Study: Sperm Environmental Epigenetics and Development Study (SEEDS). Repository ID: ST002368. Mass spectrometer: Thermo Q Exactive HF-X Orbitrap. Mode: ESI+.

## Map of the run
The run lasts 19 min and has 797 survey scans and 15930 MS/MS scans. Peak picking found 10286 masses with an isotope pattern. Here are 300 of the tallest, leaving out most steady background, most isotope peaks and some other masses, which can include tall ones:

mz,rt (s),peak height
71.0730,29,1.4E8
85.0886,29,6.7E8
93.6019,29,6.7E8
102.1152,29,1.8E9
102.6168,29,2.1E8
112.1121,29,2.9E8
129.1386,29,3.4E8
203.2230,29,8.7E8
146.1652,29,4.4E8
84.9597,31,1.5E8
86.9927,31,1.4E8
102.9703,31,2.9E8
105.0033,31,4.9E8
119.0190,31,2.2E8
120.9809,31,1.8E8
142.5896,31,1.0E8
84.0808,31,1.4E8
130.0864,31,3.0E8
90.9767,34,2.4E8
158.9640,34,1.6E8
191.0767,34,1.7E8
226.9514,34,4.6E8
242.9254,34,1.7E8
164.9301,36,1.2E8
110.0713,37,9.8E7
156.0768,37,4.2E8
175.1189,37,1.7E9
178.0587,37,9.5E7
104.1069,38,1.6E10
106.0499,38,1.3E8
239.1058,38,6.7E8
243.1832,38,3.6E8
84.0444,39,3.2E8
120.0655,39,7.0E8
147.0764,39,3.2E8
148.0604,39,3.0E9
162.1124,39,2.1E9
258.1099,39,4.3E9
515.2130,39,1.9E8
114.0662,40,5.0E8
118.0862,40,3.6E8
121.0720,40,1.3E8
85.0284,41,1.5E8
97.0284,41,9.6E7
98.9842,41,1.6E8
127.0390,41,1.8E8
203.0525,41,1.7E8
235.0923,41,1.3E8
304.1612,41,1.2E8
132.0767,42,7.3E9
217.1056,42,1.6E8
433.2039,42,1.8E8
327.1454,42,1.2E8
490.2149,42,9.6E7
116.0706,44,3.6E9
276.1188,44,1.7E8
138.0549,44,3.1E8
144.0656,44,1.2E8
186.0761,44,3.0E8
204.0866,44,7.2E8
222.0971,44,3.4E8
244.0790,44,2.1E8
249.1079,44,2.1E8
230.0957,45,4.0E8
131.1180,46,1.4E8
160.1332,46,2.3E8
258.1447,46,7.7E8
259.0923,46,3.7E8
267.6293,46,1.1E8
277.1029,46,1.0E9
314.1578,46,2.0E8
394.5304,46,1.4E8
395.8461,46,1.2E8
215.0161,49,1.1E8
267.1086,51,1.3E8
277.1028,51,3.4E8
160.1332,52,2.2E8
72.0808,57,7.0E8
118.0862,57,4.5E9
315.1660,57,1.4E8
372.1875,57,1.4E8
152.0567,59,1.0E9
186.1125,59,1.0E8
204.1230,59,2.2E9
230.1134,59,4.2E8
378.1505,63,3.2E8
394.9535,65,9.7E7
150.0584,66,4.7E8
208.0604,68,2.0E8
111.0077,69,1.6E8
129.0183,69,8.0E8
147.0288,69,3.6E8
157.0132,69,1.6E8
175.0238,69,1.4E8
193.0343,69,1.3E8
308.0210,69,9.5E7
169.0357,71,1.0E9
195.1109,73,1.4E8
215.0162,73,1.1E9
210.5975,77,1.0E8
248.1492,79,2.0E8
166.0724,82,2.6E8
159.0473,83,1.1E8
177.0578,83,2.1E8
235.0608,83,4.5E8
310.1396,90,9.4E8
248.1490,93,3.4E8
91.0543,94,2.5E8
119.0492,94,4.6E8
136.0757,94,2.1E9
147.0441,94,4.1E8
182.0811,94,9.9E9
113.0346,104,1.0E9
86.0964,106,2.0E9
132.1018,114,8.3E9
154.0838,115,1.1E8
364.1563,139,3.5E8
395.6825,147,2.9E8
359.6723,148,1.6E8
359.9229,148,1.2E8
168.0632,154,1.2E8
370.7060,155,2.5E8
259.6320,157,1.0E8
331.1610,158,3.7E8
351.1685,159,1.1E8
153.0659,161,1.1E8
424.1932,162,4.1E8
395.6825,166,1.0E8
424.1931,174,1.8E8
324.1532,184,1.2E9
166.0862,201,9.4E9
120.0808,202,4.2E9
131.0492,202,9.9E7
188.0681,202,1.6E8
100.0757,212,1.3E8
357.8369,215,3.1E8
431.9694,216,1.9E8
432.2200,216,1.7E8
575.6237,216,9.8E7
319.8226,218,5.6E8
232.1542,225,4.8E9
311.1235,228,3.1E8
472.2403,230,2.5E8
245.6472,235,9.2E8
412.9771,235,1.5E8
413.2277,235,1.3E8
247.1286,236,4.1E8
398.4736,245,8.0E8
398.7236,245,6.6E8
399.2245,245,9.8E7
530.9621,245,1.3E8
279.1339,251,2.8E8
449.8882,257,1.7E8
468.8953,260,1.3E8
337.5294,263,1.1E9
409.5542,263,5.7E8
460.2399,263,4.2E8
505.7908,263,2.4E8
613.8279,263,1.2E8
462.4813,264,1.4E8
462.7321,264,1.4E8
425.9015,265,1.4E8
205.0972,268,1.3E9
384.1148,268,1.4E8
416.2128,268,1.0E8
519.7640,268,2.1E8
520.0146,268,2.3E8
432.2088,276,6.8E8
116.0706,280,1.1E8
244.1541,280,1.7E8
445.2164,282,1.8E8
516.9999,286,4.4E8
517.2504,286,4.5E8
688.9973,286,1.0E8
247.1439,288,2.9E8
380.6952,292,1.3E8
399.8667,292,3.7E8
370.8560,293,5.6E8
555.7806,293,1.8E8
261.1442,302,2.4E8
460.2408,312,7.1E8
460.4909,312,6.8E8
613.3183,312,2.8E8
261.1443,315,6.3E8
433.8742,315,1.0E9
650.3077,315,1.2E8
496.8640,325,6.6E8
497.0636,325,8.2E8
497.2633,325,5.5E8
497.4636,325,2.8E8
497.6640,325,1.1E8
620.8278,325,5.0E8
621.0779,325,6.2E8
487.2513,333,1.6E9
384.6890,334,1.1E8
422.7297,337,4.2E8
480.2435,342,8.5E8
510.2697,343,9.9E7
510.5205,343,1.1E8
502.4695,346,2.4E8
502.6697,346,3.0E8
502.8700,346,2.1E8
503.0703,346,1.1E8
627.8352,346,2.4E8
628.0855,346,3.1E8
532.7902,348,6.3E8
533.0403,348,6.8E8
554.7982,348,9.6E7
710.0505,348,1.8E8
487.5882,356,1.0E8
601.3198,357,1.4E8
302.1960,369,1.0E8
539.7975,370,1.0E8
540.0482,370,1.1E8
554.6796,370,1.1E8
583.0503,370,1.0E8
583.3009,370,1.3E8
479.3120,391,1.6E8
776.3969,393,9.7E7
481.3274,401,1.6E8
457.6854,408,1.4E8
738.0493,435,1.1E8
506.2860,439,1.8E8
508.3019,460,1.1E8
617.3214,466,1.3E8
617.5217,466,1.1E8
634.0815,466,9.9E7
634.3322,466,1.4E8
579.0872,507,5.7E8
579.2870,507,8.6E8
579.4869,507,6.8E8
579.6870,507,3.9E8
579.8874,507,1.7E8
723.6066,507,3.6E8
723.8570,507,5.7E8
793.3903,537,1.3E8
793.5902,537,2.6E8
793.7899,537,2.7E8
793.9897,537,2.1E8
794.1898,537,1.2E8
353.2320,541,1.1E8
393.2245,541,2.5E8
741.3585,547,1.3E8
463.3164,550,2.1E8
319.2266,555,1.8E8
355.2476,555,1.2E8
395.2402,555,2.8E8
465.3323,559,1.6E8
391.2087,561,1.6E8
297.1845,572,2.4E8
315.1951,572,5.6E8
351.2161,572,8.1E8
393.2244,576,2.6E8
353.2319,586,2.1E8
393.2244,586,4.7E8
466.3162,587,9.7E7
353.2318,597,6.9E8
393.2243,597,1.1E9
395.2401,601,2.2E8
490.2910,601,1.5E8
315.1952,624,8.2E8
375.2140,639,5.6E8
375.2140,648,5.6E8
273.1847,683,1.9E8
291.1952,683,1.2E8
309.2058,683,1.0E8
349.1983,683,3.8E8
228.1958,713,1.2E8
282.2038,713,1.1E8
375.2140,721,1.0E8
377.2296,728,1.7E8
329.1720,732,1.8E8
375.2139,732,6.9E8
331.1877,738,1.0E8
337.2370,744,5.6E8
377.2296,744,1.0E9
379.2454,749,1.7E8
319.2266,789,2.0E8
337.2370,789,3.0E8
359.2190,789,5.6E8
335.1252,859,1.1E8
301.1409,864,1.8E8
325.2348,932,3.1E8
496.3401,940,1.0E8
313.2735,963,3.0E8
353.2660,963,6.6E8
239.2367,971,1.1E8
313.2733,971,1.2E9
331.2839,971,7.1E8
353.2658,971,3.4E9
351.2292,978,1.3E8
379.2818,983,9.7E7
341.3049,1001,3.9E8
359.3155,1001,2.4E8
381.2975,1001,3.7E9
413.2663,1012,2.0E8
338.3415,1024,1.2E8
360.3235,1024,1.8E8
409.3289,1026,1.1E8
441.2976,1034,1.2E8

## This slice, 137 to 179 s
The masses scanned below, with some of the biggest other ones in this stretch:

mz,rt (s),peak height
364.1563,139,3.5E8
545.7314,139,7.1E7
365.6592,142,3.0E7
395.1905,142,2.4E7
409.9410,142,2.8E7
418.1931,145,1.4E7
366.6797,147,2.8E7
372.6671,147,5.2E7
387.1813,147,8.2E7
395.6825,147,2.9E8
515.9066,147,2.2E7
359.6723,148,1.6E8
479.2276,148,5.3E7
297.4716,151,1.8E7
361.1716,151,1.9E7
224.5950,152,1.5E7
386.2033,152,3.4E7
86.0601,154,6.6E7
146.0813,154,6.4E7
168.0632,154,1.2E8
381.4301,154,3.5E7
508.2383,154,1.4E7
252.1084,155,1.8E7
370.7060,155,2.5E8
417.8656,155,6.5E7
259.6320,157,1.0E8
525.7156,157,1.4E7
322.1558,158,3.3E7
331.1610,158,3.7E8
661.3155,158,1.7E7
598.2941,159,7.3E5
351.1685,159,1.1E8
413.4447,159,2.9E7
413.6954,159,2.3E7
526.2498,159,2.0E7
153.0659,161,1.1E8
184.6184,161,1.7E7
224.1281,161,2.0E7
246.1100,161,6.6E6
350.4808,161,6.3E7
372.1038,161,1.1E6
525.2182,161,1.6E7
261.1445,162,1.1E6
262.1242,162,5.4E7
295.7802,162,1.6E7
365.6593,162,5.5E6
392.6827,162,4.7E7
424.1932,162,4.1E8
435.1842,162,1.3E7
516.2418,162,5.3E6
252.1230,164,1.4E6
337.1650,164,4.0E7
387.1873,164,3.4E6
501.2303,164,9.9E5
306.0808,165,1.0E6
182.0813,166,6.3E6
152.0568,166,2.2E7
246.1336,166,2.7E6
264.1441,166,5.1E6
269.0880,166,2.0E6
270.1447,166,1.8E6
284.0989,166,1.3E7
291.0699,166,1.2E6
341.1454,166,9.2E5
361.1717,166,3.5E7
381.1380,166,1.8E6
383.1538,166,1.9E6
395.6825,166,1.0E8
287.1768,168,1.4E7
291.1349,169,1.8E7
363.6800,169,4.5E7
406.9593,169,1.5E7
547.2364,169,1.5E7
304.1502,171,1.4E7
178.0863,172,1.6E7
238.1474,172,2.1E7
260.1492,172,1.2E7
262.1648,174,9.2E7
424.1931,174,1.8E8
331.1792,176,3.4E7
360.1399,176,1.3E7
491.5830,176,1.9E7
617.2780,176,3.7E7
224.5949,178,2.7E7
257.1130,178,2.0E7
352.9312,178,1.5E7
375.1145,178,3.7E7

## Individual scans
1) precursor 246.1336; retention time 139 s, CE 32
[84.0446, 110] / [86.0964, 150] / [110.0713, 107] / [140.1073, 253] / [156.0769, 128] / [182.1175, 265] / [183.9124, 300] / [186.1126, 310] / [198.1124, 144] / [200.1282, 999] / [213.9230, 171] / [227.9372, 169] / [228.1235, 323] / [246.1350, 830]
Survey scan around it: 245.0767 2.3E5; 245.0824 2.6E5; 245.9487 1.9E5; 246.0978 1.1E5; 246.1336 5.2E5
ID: Composition C11H20NO5+; not identified further. Class: Carboxylic acids and derivatives.
Annotated peaks:
  m/z 84.0446 C4H6NO+
  m/z 86.0964 C5H12N+
  m/z 140.1073 C8H14NO+
  m/z 182.1175 C10H16NO2+ loss of CH2O2 + H2O
  m/z 186.1126 C9H16NO3+ loss of C2H4O2
  m/z 198.1124 C10H16NO3+ loss of CH4O2
  m/z 200.1282 C10H18NO3+ loss of CH2O2
  m/z 228.1235 C11H18NO4+ loss of H2O
  m/z 246.1350 C11H20NO5+ (precursor)

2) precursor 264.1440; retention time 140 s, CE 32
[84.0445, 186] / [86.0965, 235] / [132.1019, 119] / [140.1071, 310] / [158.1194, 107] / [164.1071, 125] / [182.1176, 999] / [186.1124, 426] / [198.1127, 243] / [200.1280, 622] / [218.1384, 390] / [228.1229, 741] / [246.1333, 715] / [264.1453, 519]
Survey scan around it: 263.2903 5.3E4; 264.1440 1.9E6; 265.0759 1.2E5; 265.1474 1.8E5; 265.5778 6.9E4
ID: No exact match. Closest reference: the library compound, CC(C)CC(NC(C=O)C(O)C(O)C(O)CO)C(=O)O ([M+H]+ 294.1547), shifted by -30.0106 (-CH2O). Ion C11H22NO6+, neutral C11H21NO6. Treat the relationship as a lead only.
Annotated peaks:
  m/z 84.0445 C4H6NO+
  m/z 86.0965 C5H12N+
  m/z 132.1019 C6H14NO2+
  m/z 140.1071 C8H14NO+
  m/z 164.1071 C10H14NO+
  m/z 182.1176 C10H16NO2+
  m/z 186.1124 C9H16NO3+ loss of C2H6O3
  m/z 198.1127 C10H16NO3+
  m/z 200.1280 C10H18NO3+ loss of CH2O2 + H2O
  m/z 218.1384 C10H20NO4+ loss of CH2O2
  m/z 228.1229 C11H18NO4+ loss of 2 H2O
  m/z 246.1333 C11H20NO5+ loss of H2O
  m/z 264.1453 C11H22NO6+ (precursor)

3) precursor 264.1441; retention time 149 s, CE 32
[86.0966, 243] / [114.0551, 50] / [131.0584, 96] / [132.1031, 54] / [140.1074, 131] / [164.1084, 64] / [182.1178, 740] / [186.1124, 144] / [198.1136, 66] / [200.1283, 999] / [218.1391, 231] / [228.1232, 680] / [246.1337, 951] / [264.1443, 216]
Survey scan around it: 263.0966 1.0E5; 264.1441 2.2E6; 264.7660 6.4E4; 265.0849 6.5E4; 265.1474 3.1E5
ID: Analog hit: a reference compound | CC(C)CC(NC(C=O)C(O)C(O)C(O)CO)C(=O)O | [M+H]+ | delta -30.0106 | -CH2O. So [M+H]+ of C11H21NO6. The scaffold is a hypothesis.
Annotated peaks:
  m/z 86.0966 C5H12N+
  m/z 114.0551 C5H8NO2+
  m/z 140.1074 C8H14NO+
  m/z 182.1178 C10H16NO2+
  m/z 186.1124 C9H16NO3+ loss of C2H6O3
  m/z 198.1136 C10H16NO3+
  m/z 200.1283 C10H18NO3+ loss of CH2O2 + H2O
  m/z 218.1391 C10H20NO4+ loss of CH2O2
  m/z 228.1232 C11H18NO4+ loss of 2 H2O
  m/z 246.1337 C11H20NO5+ loss of H2O
  m/z 264.1443 C11H22NO6+ (precursor)

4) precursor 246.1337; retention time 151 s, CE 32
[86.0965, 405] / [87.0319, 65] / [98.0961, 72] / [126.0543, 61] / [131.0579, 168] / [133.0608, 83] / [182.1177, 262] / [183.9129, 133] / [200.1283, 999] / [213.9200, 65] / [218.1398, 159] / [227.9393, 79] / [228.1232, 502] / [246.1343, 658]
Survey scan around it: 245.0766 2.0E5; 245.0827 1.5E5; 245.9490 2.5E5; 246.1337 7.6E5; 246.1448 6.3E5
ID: Comes out with scan 2, and the two masses fit one molecule, C11H21NO6, as [M+H]+ there and [M+H-H2O]+ here. So this ion is probably C11H20NO5+.
Annotated peaks:
  m/z 86.0965 C5H12N+
  m/z 98.0961 C6H12N+
  m/z 126.0543 C6H8NO2+
  m/z 182.1177 C10H16NO2+ loss of CH2O2 + H2O
  m/z 200.1283 C10H18NO3+ loss of CH2O2
  m/z 228.1232 C11H18NO4+ loss of H2O
  m/z 246.1343 C11H20NO5+ (precursor)

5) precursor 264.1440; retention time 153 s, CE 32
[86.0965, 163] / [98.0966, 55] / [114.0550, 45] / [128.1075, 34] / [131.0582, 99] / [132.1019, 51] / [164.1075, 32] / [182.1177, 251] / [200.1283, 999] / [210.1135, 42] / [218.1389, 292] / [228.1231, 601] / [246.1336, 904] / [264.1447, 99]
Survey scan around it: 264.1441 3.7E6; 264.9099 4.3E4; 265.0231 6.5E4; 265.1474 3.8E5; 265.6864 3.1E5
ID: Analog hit: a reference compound | CC(C)CC(NC(C=O)C(O)C(O)C(O)CO)C(=O)O | [M+H]+ | delta -30.0106 | -CH2O. Formula C11H21NO6, [M+H]+. The formula is firmer than the structure.
Annotated peaks:
  m/z 86.0965 C5H12N+
  m/z 98.0966 C6H12N+
  m/z 114.0550 C5H8NO2+
  m/z 128.1075 C7H14NO+
  m/z 132.1019 C6H14NO2+
  m/z 164.1075 C10H14NO+
  m/z 182.1177 C10H16NO2+
  m/z 200.1283 C10H18NO3+ loss of CH2O2 + H2O
  m/z 210.1135 C11H16NO3+ loss of 3 H2O
  m/z 218.1389 C10H20NO4+ loss of CH2O2
  m/z 228.1231 C11H18NO4+ loss of 2 H2O
  m/z 246.1336 C11H20NO5+ loss of H2O
  m/z 264.1447 C11H22NO6+ (precursor)

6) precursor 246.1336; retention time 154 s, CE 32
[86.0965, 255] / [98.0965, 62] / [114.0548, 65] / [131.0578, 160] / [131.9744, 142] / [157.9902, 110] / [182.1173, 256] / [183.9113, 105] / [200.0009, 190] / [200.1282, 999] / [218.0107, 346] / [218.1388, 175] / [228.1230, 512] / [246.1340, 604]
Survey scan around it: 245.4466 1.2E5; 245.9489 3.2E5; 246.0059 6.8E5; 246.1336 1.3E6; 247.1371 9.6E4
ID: This mass peaks at the same time as that of scan 2, and the two masses fit one molecule, C11H21NO6, as [M+H]+ there and [M+H-H2O]+ here. So this ion is probably C11H20NO5+.
Annotated peaks:
  m/z 86.0965 C5H12N+
  m/z 98.0965 C6H12N+
  m/z 114.0548 C5H8NO2+
  m/z 182.1173 C10H16NO2+ loss of CH2O2 + H2O
  m/z 200.1282 C10H18NO3+ loss of CH2O2
  m/z 218.1388 C10H20NO4+ loss of CO
  m/z 228.1230 C11H18NO4+ loss of H2O
  m/z 246.1340 C11H20NO5+ (precursor)

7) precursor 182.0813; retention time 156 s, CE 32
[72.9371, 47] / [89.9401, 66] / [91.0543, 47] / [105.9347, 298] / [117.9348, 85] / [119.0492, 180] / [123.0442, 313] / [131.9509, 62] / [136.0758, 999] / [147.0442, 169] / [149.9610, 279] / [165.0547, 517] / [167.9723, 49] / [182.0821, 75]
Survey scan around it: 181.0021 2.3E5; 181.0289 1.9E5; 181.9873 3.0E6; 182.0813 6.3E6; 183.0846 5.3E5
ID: [M+H]+ of C9H11NO3: Tyrosine, NC(Cc1ccc(O)cc1)C(=O)O. Class: Carboxylic acids and derivatives.
Ranked candidates for C9H11NO3 [M+H]+:
  Tyrosine, NC(Cc1ccc(O)cc1)C(=O)O 1.00
  other 0.00
Annotated peaks:
  m/z 91.0543 C7H7+ benzyl/tropylium
  m/z 119.0492 C8H7O+ loss of CH5NO2
  m/z 123.0442 C7H7O2+ loss of C2H5NO
  m/z 136.0758 C8H10NO+ tyrosine immonium
  m/z 147.0442 C9H7O2+ loss of H2O + NH3
  m/z 165.0547 C9H9O3+ loss of NH3
  m/z 182.0821 C9H12NO3+ (precursor)

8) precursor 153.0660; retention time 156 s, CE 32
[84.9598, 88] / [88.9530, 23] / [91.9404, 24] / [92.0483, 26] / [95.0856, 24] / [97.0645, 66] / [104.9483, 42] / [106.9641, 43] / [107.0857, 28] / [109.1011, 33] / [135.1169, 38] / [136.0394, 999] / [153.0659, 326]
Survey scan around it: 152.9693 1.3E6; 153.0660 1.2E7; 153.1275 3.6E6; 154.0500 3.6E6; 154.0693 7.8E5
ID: Composition C7H9N2O2+; not identified further. May be an in-source fragment.
Annotated peaks:
  m/z 97.0645 C6H9O+ loss of CN2O
  m/z 136.0394 C7H6NO2+ loss of NH3
  m/z 153.0659 C7H9N2O2+ (precursor)

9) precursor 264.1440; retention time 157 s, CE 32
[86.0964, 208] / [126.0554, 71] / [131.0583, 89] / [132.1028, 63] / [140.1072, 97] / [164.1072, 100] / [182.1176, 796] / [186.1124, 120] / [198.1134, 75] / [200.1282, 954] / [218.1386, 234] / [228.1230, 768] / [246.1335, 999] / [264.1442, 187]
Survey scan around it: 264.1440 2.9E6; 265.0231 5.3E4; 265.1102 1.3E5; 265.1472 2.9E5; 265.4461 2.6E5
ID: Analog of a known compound (CC(C)CC(NC(C=O)C(O)C(O)C(O)CO)C(=O)O); mass difference -30.0106, -CH2O. Formula C11H21NO6, [M+H]+. The scaffold is a hypothesis.
Annotated peaks:
  m/z 86.0964 C5H12N+
  m/z 126.0554 C6H8NO2+
  m/z 132.1028 C6H14NO2+
  m/z 140.1072 C8H14NO+
  m/z 164.1072 C10H14NO+
  m/z 182.1176 C10H16NO2+
  m/z 186.1124 C9H16NO3+ loss of C2H6O3
  m/z 198.1134 C10H16NO3+
  m/z 200.1282 C10H18NO3+ loss of CH2O2 + H2O
  m/z 218.1386 C10H20NO4+ loss of CH2O2
  m/z 228.1230 C11H18NO4+ loss of 2 H2O
  m/z 246.1335 C11H20NO5+ loss of H2O
  m/z 264.1442 C11H22NO6+ (precursor)

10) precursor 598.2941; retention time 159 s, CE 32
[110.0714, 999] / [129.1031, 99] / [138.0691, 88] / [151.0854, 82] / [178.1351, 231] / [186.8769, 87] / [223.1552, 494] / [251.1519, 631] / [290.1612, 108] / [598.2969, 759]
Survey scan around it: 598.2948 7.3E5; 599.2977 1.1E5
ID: Composition C24H40N9O9+; not identified further. Class: Polypeptides.
Annotated peaks:
  m/z 110.0714 C5H8N3+
  m/z 129.1031 C6H13N2O+
  m/z 178.1351 C12H18O+•
  m/z 251.1519 C14H21NO3+•
  m/z 290.1612 C14H20N5O2+
  m/z 598.2969 C24H40N9O9+ (precursor)

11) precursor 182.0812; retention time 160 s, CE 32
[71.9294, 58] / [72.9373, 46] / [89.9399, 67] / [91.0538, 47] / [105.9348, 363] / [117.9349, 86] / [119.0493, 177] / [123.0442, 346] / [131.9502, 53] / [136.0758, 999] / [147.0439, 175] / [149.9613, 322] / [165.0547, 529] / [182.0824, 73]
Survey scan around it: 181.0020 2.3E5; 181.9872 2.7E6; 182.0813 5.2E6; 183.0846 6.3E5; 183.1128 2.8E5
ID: [M+H]+ of C9H11NO3: Tyrosine, NC(Cc1ccc(O)cc1)C(=O)O. Class: Carboxylic acids and derivatives.
Ranked candidates for C9H11NO3 [M+H]+:
  Tyrosine, NC(Cc1ccc(O)cc1)C(=O)O 1.00
  other 0.00
Annotated peaks:
  m/z 91.0538 C7H7+ benzyl/tropylium
  m/z 119.0493 C8H7O+ loss of CH5NO2
  m/z 123.0442 C7H7O2+ loss of C2H5NO
  m/z 136.0758 C8H10NO+ tyrosine immonium
  m/z 147.0439 C9H7O2+ loss of H2O + NH3
  m/z 165.0547 C9H9O3+ loss of NH3
  m/z 182.0824 C9H12NO3+ (precursor)

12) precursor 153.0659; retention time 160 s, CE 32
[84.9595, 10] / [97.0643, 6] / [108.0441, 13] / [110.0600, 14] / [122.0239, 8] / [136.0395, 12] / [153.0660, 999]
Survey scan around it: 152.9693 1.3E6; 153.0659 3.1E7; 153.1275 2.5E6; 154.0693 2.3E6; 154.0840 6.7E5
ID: Composition C7H9N2O2+; not identified further. May be an in-source fragment.
Annotated peaks:
  m/z 97.0643 C6H9O+ loss of CN2O
  m/z 108.0441 C6H6NO+ loss of CH3NO
  m/z 110.0600 C6H8NO+ loss of HNCO
  m/z 122.0239 C6H4NO2+ loss of CH5N
  m/z 136.0395 C7H6NO2+ loss of NH3
  m/z 153.0660 C7H9N2O2+ (precursor)

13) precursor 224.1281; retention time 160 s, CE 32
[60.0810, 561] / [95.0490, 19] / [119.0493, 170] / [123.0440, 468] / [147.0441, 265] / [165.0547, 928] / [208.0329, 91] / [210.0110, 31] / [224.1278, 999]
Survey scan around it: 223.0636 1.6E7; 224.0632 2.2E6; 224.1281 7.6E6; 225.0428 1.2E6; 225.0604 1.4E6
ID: Composition C12H18NO3+; not identified further. Class: Carboxylic acids and derivatives.
Annotated peaks:
  m/z 60.0810 C3H10N+
  m/z 119.0493 C8H7O+
  m/z 123.0440 C7H7O2+
  m/z 147.0441 C9H7O2+
  m/z 165.0547 C9H9O3+ loss of C3H9N
  m/z 224.1278 C12H18NO3+ (precursor)

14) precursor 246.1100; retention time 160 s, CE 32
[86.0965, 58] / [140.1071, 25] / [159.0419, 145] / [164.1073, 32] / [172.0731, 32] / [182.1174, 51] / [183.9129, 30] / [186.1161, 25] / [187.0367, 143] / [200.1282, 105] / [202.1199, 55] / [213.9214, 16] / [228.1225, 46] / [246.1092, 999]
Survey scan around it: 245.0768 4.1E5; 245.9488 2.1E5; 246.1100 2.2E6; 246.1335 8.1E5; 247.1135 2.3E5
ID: Composition C12H17NNaO3+; not identified further. This ion alone may not settle the call.
Annotated peaks:
  m/z 86.0965 C5H12N+
  m/z 140.1071 C8H14NO+
  m/z 159.0419 C8H8NaO2+ loss of C4H9NO
  m/z 164.1073 C10H14NO+ loss of C2H3NaO2
  m/z 172.0731 C9H11NNaO+ loss of C3H6O2
  m/z 182.1174 C10H16NO2+ loss of C2HNaO
  m/z 187.0367 C9H8NaO3+ loss of C3H9N
  m/z 202.1199 C11H17NNaO+ loss of CO2
  m/z 246.1092 C12H17NNaO3+ (precursor)

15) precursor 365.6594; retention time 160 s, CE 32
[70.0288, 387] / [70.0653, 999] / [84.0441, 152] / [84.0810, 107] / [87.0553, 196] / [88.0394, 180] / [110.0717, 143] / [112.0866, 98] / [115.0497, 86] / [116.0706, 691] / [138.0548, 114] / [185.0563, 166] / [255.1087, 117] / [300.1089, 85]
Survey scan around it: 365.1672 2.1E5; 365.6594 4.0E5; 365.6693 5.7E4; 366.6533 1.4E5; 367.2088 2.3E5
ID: Fragments with one fitting formula: 138.0548 C7H8NO2+, 116.0706 C5H10NO2+, 115.0497 C4H7N2O2+, 112.0866 C5H10N3+, 110.0717 C5H8N3+, 88.0394 C3H6NO2+, 87.0553 C3H7N2O+, 84.0810 C5H10N+, 84.0441 C4H6NO+, 70.0653 C4H8N+, 70.0288 C3H4NO+. Possible markers: 84.0441 (glutamate or glutamine fragment), 70.0653 (proline immonium). The spectrum may be mixed.

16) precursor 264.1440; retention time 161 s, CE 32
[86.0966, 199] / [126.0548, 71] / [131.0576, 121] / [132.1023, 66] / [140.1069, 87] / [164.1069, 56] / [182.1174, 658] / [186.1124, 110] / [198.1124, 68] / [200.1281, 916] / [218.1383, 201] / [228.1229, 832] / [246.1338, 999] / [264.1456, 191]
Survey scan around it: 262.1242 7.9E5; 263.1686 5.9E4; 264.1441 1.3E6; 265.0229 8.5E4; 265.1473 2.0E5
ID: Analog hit: a known compound | CC(C)CC(NC(C=O)C(O)C(O)C(O)CO)C(=O)O | [M+H]+ | delta -30.0106 | -CH2O. Ion C11H22NO6+, neutral C11H21NO6. The link is tentative.
Annotated peaks:
  m/z 86.0966 C5H12N+
  m/z 126.0548 C6H8NO2+
  m/z 132.1023 C6H14NO2+
  m/z 140.1069 C8H14NO+
  m/z 164.1069 C10H14NO+
  m/z 182.1174 C10H16NO2+
  m/z 186.1124 C9H16NO3+ loss of C2H6O3
  m/z 198.1124 C10H16NO3+
  m/z 200.1281 C10H18NO3+ loss of CH2O2 + H2O
  m/z 218.1383 C10H20NO4+ loss of CH2O2
  m/z 228.1229 C11H18NO4+ loss of 2 H2O
  m/z 246.1338 C11H20NO5+ loss of H2O
  m/z 264.1456 C11H22NO6+ (precursor)

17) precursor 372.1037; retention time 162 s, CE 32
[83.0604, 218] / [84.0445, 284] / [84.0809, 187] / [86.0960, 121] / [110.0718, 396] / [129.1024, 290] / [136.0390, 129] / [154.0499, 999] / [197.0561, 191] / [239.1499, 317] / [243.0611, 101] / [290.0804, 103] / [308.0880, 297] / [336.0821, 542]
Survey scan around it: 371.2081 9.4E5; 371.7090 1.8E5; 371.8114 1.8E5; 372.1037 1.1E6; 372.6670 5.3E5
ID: Best ion formula, uncertain: C14H18N3O9+. Class: Carboxylic acids and derivatives.
Annotated peaks:
  m/z 83.0604 C4H7N2+
  m/z 84.0445 C4H6NO+
  m/z 84.0809 C5H10N+
  m/z 86.0960 C5H12N+
  m/z 110.0718 C5H8N3+
  m/z 129.1024 C6H13N2O+
  m/z 136.0390 C7H6NO2+
  m/z 154.0499 C7H8NO3+
  m/z 197.0561 C8H9N2O4+
  m/z 243.0611 C9H11N2O6+
  m/z 308.0880 C13H14N3O6+ loss of CH2O2 + H2O
  m/z 336.0821 C14H14N3O7+ loss of 2 H2O

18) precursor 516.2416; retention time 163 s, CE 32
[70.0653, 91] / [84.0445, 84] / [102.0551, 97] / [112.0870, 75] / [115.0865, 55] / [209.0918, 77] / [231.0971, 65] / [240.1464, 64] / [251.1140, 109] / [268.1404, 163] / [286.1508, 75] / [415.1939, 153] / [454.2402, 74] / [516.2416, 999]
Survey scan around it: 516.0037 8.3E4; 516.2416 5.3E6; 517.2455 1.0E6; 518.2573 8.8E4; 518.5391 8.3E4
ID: Fragments with one fitting formula: 115.0865 C5H11N2O+, 112.0870 C5H10N3+, 102.0551 C4H8NO2+, 84.0445 C4H6NO+, 70.0653 C4H8N+. Possible markers: 84.0445 (glutamate or glutamine fragment), 70.0653 (proline immonium).

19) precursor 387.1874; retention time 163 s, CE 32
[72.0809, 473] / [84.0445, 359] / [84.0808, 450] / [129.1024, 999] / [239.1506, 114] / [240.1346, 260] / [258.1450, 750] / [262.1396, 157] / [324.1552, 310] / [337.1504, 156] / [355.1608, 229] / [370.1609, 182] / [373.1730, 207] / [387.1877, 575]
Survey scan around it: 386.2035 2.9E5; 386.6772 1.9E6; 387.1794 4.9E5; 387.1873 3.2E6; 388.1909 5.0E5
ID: Composition C16H27N4O7+; not identified further.
Annotated peaks:
  m/z 72.0809 C4H10N+
  m/z 84.0445 C4H6NO+
  m/z 84.0808 C5H10N+
  m/z 129.1024 C6H13N2O+
  m/z 239.1506 C11H19N4O2+
  m/z 240.1346 C11H18N3O3+
  m/z 258.1450 C11H20N3O4+
  m/z 262.1396 C10H20N3O5+
  m/z 324.1552 C15H22N3O5+ loss of CH5NO2
  m/z 337.1504 C15H21N4O5+
  m/z 355.1608 C15H23N4O6+ loss of CH4O
  m/z 370.1609 C16H24N3O7+ loss of NH3
  m/z 373.1730 C15H25N4O7+ loss of CH2
  m/z 387.1877 C16H27N4O7+ (precursor)

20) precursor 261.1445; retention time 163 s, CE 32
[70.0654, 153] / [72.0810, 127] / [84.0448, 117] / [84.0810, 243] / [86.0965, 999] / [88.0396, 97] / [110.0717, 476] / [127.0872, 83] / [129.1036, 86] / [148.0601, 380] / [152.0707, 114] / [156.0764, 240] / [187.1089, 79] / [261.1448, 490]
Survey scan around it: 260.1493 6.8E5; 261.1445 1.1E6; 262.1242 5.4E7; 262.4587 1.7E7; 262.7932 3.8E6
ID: Tentatively Isoleucylglutamate, CCC(C)C(N)C(=O)NC(CCC(=O)O)C(=O)O or a related isomer (C11H20N2O5, [M+H]+).
Annotated peaks:
  m/z 70.0654 C4H8N+
  m/z 72.0810 C4H10N+
  m/z 84.0448 C4H6NO+
  m/z 84.0810 C5H10N+
  m/z 86.0965 C5H12N+
  m/z 88.0396 C3H6NO2+
  m/z 127.0872 C6H11N2O+
  m/z 148.0601 C5H10NO4+
  m/z 152.0707 C8H10NO2+
  m/z 261.1448 C11H21N2O5+ (precursor)

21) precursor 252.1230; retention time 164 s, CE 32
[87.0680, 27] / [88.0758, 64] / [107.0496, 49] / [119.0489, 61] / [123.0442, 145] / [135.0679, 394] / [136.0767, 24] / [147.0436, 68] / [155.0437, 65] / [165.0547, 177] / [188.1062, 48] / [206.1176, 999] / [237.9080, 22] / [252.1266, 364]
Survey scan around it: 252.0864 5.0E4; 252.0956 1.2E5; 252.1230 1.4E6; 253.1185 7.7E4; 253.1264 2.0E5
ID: Likely formula C13H17NO4 ([M+H]+, ion C13H18NO4+). Class: Carboxylic acids and derivatives.
Ranked candidates for C13H17NO4 [M+H]+:
  CC(=O)C(C)NC(Cc1ccc(O)cc1)C(=O)O (in silico) 0.17
  CC(C)(C=O)NC(Cc1ccc(O)cc1)C(=O)O (in silico) 0.03
  other 0.80
Annotated peaks:
  m/z 88.0758 C4H10NO+
  m/z 107.0496 C7H7O+
  m/z 119.0489 C8H7O+
  m/z 123.0442 C7H7O2+
  m/z 135.0679 C8H9NO+•
  m/z 147.0436 C9H7O2+
  m/z 165.0547 C9H9O3+ loss of C4H9NO
  m/z 188.1062 C12H14NO+ loss of CH2O2 + H2O
  m/z 206.1176 C12H16NO2+ loss of CH2O2

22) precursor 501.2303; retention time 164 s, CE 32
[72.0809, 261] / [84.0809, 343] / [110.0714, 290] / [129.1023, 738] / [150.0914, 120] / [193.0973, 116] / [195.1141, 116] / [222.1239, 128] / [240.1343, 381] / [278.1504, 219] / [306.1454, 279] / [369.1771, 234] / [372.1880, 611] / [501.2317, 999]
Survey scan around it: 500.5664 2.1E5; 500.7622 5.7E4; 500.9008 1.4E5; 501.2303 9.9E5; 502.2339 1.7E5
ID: Losses from the precursor: C5H7NO3 to 372.1880. Fragments with one fitting formula: 150.0914 C9H12NO+, 129.1023 C6H13N2O+, 110.0714 C5H8N3+, 84.0809 C5H10N+, 72.0809 C4H10N+. Possible markers: 110.0714 (histidine immonium), 84.0809 (lysine or pipecolate immonium).

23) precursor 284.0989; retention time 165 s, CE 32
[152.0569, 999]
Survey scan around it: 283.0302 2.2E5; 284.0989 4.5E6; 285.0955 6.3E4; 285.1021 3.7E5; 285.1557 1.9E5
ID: Likely formula C10H13N5O5 ([M+H]+, ion C10H14N5O5+). Class: Purine nucleosides.
Ranked candidates for C10H13N5O5 [M+H]+:
  Guanosine, Nc1nc2c(ncn2C2OC(CO)C(O)C2O)c(=O)[nH]1 0.28
  Crotonoside, Nc1nc(O)nc2c1ncn2C1OC(CO)C(O)C1O 0.04
  other 0.68
Annotated peaks:
  m/z 152.0569 C5H6N5O+

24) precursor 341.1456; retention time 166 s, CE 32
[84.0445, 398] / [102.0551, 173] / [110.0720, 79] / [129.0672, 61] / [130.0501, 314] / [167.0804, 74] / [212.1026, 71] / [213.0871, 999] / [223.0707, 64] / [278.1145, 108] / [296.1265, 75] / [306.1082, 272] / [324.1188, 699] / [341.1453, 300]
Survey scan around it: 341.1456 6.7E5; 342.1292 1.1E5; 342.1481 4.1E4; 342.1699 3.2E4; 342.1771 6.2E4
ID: Best ion formula, uncertain: C14H21N4O6+.
Ranked candidates:
  CC(O)C(NC(=O)C(CCC(N)=O)NC(=O)C1CCC(=O)N1)C(=O)O as [M+H-H2O]+ (in silico) 0.13
  CC=C(NC(=O)C(CCC(=O)O)NC(=O)C1CCC(=O)N1)C(N)=O as [M+H]+ (in silico) 0.05
  other 0.82
Annotated peaks:
  m/z 84.0445 C4H6NO+
  m/z 102.0551 C4H8NO2+
  m/z 110.0720 C5H8N3+
  m/z 130.0501 C5H8NO3+
  m/z 212.1026 C9H14N3O3+
  m/z 213.0871 C9H13N2O4+
  m/z 223.0707 C10H11N2O4+
  m/z 278.1145 C13H16N3O4+ loss of CH5NO2
  m/z 306.1082 C14H16N3O5+ loss of H2O + NH3
  m/z 324.1188 C14H18N3O6+ loss of NH3
  m/z 341.1453 C14H21N4O6+ (precursor)

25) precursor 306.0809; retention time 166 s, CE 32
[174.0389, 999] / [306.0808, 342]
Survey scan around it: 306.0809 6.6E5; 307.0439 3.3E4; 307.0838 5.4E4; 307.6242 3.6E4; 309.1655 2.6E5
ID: Composition C10H13N5NaO5+; not identified further. This ion alone may not settle the call.
Annotated peaks:
  m/z 174.0389 C5H5N5NaO+
  m/z 306.0808 C10H13N5NaO5+ (precursor)

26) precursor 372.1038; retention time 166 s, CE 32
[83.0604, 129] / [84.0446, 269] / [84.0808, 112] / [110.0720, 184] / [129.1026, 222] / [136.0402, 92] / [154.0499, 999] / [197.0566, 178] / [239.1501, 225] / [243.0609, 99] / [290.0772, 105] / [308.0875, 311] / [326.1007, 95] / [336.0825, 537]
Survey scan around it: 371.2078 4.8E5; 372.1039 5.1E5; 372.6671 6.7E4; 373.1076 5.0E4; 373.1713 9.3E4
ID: Best ion formula, uncertain: C14H18N3O9+. Class: Carboxylic acids and derivatives.
Annotated peaks:
  m/z 83.0604 C4H7N2+
  m/z 84.0446 C4H6NO+
  m/z 84.0808 C5H10N+
  m/z 110.0720 C5H8N3+
  m/z 129.1026 C6H13N2O+
  m/z 136.0402 C7H6NO2+
  m/z 154.0499 C7H8NO3+
  m/z 197.0566 C8H9N2O4+
  m/z 243.0609 C9H11N2O6+
  m/z 290.0772 C13H12N3O5+
  m/z 308.0875 C13H14N3O6+ loss of CH2O2 + H2O
  m/z 336.0825 C14H14N3O7+ loss of 2 H2O

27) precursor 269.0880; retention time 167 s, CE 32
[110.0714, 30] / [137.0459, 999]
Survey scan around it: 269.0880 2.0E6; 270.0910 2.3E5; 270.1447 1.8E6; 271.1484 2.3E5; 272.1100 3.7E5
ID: Composition C10H13N4O5+; not identified further.
Ranked candidates for C10H12N4O5 [M+H]+:
  Inosine, O=c1nc[nH]c2c1ncn2C1OC(CO)C(O)C1O 0.16
  Allopurinol riboside, OCC1OC(n2ncc3c(O)ncnc32)C(O)C1O 0.07
  other 0.77
Annotated peaks:
  m/z 137.0459 C5H5N4O+

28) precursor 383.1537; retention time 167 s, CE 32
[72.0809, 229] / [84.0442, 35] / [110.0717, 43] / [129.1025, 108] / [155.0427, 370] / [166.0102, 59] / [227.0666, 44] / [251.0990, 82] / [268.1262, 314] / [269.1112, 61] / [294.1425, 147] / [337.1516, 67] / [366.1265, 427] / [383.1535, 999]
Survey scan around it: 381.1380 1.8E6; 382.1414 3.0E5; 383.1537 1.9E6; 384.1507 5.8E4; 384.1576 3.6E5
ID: Likely formula C14H24N4O7 ([M+Na]+, ion C14H24N4NaO7+).
Annotated peaks:
  m/z 72.0809 C4H10N+
  m/z 84.0442 C4H6NO+
  m/z 110.0717 C5H8N3+
  m/z 129.1025 C6H13N2O+
  m/z 155.0427 C4H8N2NaO3+
  m/z 227.0666 C9H11N2O5+
  m/z 251.0990 C7H15N4O6+
  m/z 268.1262 C10H19N3NaO4+
  m/z 269.1112 C10H18N2NaO5+
  m/z 294.1425 C12H21N3NaO4+ loss of C2H3NO3
  m/z 366.1265 C14H21N3NaO7+ loss of NH3
  m/z 383.1535 C14H24N4NaO7+ (precursor)

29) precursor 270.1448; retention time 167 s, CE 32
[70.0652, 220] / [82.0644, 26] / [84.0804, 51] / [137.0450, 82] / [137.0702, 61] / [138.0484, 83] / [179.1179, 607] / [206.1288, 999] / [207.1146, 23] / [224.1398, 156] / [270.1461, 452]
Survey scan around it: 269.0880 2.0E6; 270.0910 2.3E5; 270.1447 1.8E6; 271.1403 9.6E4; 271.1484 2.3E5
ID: Best ion formula, uncertain: C12H20N3O4+.
Annotated peaks:
  m/z 70.0652 C4H8N+
  m/z 84.0804 C5H10N+
  m/z 137.0702 C7H9N2O+
  m/z 179.1179 C10H15N2O+ loss of C2H5NO3
  m/z 206.1288 C11H16N3O+ loss of CH2O2 + H2O
  m/z 224.1398 C11H18N3O2+ loss of CH2O2
  m/z 270.1461 C12H20N3O4+ (precursor)

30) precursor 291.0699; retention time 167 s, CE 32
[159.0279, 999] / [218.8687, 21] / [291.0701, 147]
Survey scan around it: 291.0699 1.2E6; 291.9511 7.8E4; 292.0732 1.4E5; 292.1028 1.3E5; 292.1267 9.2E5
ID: Tentatively Inosine, O=c1nc[nH]c2c1ncn2C1OC(CO)C(O)C1O (C10H12N4O5, [M+Na]+).
Ranked candidates for C10H12N4O5 [M+Na]+:
  Inosine, O=c1nc[nH]c2c1ncn2C1OC(CO)C(O)C1O 0.64
  O=C1N=CN=C2C1C=NN2C1OC(CO)C(O)C1O 0.09
  2-(hydroxymethyl)-5-(7H-purin-6-yloxy)oxolane-3,4-diol, OCC1OC(Oc2ncnc3nc[nH]c23)C(O)C1O 0.03
  other 0.24
Annotated peaks:
  m/z 159.0279 C5H4N4NaO+
  m/z 291.0701 C10H12N4NaO5+ (precursor)

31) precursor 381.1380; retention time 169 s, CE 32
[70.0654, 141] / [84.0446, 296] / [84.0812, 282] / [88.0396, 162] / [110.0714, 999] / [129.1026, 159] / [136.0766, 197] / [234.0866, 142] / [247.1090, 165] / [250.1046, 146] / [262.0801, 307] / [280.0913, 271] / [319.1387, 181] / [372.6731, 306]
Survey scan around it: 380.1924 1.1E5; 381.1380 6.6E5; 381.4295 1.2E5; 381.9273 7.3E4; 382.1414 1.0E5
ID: Fragments with one fitting formula: 129.1026 C6H13N2O+, 110.0714 C5H8N3+, 88.0396 C3H6NO2+, 84.0812 C5H10N+, 84.0446 C4H6NO+, 70.0654 C4H8N+. Possible markers: 110.0714 (histidine immonium), 84.0812 (lysine or pipecolate immonium), 84.0446 (glutamate or glutamine fragment).

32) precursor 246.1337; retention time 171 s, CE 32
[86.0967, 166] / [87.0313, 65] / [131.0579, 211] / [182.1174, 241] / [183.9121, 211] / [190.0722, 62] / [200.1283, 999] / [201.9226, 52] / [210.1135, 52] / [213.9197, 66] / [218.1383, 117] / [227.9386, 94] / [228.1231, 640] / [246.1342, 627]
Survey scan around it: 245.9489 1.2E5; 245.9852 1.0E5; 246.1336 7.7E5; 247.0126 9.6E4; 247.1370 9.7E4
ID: This mass peaks at the same time as that of scan 2, and the two masses fit one molecule, C11H21NO6, as [M+H]+ there and [M+H-H2O]+ here. The ion is then C11H20NO5+.
Annotated peaks:
  m/z 86.0967 C5H12N+
  m/z 182.1174 C10H16NO2+ loss of CH2O2 + H2O
  m/z 200.1283 C10H18NO3+ loss of CH2O2
  m/z 210.1135 C11H16NO3+ loss of 2 H2O
  m/z 218.1383 C10H20NO4+ loss of CO
  m/z 228.1231 C11H18NO4+ loss of H2O
  m/z 246.1342 C11H20NO5+ (precursor)

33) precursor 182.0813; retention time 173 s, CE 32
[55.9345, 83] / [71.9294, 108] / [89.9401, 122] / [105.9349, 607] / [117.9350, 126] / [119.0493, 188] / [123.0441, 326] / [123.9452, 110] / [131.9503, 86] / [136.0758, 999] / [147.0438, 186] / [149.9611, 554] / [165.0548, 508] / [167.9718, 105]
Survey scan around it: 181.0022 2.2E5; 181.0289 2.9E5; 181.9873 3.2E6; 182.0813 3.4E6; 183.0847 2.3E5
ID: [M+H]+ of C9H11NO3: Tyrosine, NC(Cc1ccc(O)cc1)C(=O)O. Class: Carboxylic acids and derivatives.
Ranked candidates for C9H11NO3 [M+H]+:
  Tyrosine, NC(Cc1ccc(O)cc1)C(=O)O 0.99
  other 0.01
Annotated peaks:
  m/z 119.0493 C8H7O+ loss of CH5NO2
  m/z 123.0441 C7H7O2+ loss of C2H5NO
  m/z 136.0758 C8H10NO+ tyrosine immonium
  m/z 147.0438 C9H7O2+ loss of H2O + NH3
  m/z 165.0548 C9H9O3+ loss of NH3

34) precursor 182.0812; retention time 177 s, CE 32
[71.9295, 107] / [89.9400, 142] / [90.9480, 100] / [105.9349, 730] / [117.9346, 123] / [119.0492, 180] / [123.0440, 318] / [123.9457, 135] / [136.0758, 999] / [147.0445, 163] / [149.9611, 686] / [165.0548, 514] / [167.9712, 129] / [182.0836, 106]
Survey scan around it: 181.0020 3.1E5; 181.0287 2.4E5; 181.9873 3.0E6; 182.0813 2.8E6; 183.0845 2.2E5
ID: [M+H]+ of C9H11NO3: Tyrosine, NC(Cc1ccc(O)cc1)C(=O)O. Class: Carboxylic acids and derivatives.
Ranked candidates for C9H11NO3 [M+H]+:
  Tyrosine, NC(Cc1ccc(O)cc1)C(=O)O 0.98
  other 0.02
Annotated peaks:
  m/z 119.0492 C8H7O+ loss of CH5NO2
  m/z 123.0440 C7H7O2+ loss of C2H5NO
  m/z 136.0758 C8H10NO+ tyrosine immonium
  m/z 147.0445 C9H7O2+ loss of H2O + NH3
  m/z 165.0548 C9H9O3+ loss of NH3

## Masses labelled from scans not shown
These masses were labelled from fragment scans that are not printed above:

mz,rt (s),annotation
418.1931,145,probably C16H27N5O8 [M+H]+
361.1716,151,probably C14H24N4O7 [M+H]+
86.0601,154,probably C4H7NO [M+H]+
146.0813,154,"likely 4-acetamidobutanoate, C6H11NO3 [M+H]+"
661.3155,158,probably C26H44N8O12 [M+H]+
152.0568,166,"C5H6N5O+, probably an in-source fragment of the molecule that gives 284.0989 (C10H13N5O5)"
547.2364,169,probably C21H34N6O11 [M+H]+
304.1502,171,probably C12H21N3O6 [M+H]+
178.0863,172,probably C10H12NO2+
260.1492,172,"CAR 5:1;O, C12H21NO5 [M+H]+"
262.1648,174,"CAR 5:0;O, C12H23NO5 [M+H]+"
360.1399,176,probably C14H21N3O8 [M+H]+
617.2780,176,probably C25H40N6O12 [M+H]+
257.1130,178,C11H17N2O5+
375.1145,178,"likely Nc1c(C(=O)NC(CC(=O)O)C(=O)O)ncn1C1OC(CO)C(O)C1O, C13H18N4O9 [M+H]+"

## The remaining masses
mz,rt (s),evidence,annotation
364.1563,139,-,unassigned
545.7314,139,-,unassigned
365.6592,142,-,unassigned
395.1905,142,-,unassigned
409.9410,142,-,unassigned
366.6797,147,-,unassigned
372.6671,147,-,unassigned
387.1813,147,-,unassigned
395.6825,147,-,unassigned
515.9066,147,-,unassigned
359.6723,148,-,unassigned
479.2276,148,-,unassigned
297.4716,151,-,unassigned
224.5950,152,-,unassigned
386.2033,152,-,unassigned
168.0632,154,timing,probably [M+Na]+ of the molecule that gives 146.0813 (likely 4-acetamidobutanoate)
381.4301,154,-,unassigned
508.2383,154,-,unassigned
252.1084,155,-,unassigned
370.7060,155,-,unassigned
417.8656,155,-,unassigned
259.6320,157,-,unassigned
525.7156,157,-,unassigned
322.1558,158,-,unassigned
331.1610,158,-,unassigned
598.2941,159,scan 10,C24H40N9O9+
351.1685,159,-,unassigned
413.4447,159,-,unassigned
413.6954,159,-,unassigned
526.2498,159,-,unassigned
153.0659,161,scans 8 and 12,C7H9N2O2+
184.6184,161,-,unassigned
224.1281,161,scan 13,C12H18NO3+
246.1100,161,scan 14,probably C12H17NNaO3+
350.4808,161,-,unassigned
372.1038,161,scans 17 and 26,tentatively C14H18N3O9+
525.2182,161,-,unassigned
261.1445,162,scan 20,"tentatively Isoleucylglutamate or an isomer, C11H20N2O5 [M+H]+"
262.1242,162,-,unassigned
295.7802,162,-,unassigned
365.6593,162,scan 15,unassigned
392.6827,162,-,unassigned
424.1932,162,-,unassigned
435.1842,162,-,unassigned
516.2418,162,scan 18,unassigned
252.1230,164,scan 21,probably C13H17NO4 [M+H]+
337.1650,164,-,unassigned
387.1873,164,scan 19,C16H27N4O7+
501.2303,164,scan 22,unassigned
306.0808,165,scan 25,probably C10H13N5NaO5+
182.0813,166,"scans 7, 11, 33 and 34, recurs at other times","Tyrosine, C9H11NO3 [M+H]+ (perhaps background, or a peak's tail)"
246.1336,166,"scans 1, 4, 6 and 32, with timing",probably [M+H-H2O]+ of the molecule that gives 264.1441 (C11H21NO6)
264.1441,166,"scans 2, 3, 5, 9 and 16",probably C11H21NO6 [M+H]+
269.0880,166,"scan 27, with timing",probably [M+H]+ of the molecule that gives 291.0699 (tentatively Inosine)
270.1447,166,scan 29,tentatively C12H20N3O4+
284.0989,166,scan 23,probably C10H13N5O5 [M+H]+
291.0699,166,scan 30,"tentatively Inosine, C10H12N4O5 [M+Na]+"
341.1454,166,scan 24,tentatively C14H21N4O6+
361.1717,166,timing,probably [M+H]+ of the molecule that gives 383.1538 (C14H24N4O7)
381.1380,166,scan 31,unassigned
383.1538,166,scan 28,probably C14H24N4O7 [M+Na]+
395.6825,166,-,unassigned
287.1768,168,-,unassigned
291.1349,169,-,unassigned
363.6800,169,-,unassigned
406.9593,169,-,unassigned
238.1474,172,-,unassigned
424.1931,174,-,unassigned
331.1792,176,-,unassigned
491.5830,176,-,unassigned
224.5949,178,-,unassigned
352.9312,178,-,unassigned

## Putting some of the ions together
- At 154 s, 2 masses probably come from one molecule, likely 4-acetamidobutanoate (C6H11NO3): 146.0813 [M+H]+ and 168.0632 [M+Na]+.
- At 166 s, 2 masses probably come from one molecule, tentatively Inosine (C10H12N4O5): 291.0699 [M+Na]+ and 269.0880 [M+H]+.
- At 166 s, 2 masses probably come from one molecule, C10H13N5O5: 284.0989 [M+H]+ and 152.0568 fragment.
- At 166 s, 2 masses probably come from one molecule, C11H21NO6: 264.1441 [M+H]+ and 246.1336 [M+H-H2O]+.
- At 166 s, 2 masses probably come from one molecule, C14H24N4O7: 383.1538 [M+Na]+ and 361.1717 [M+H]+.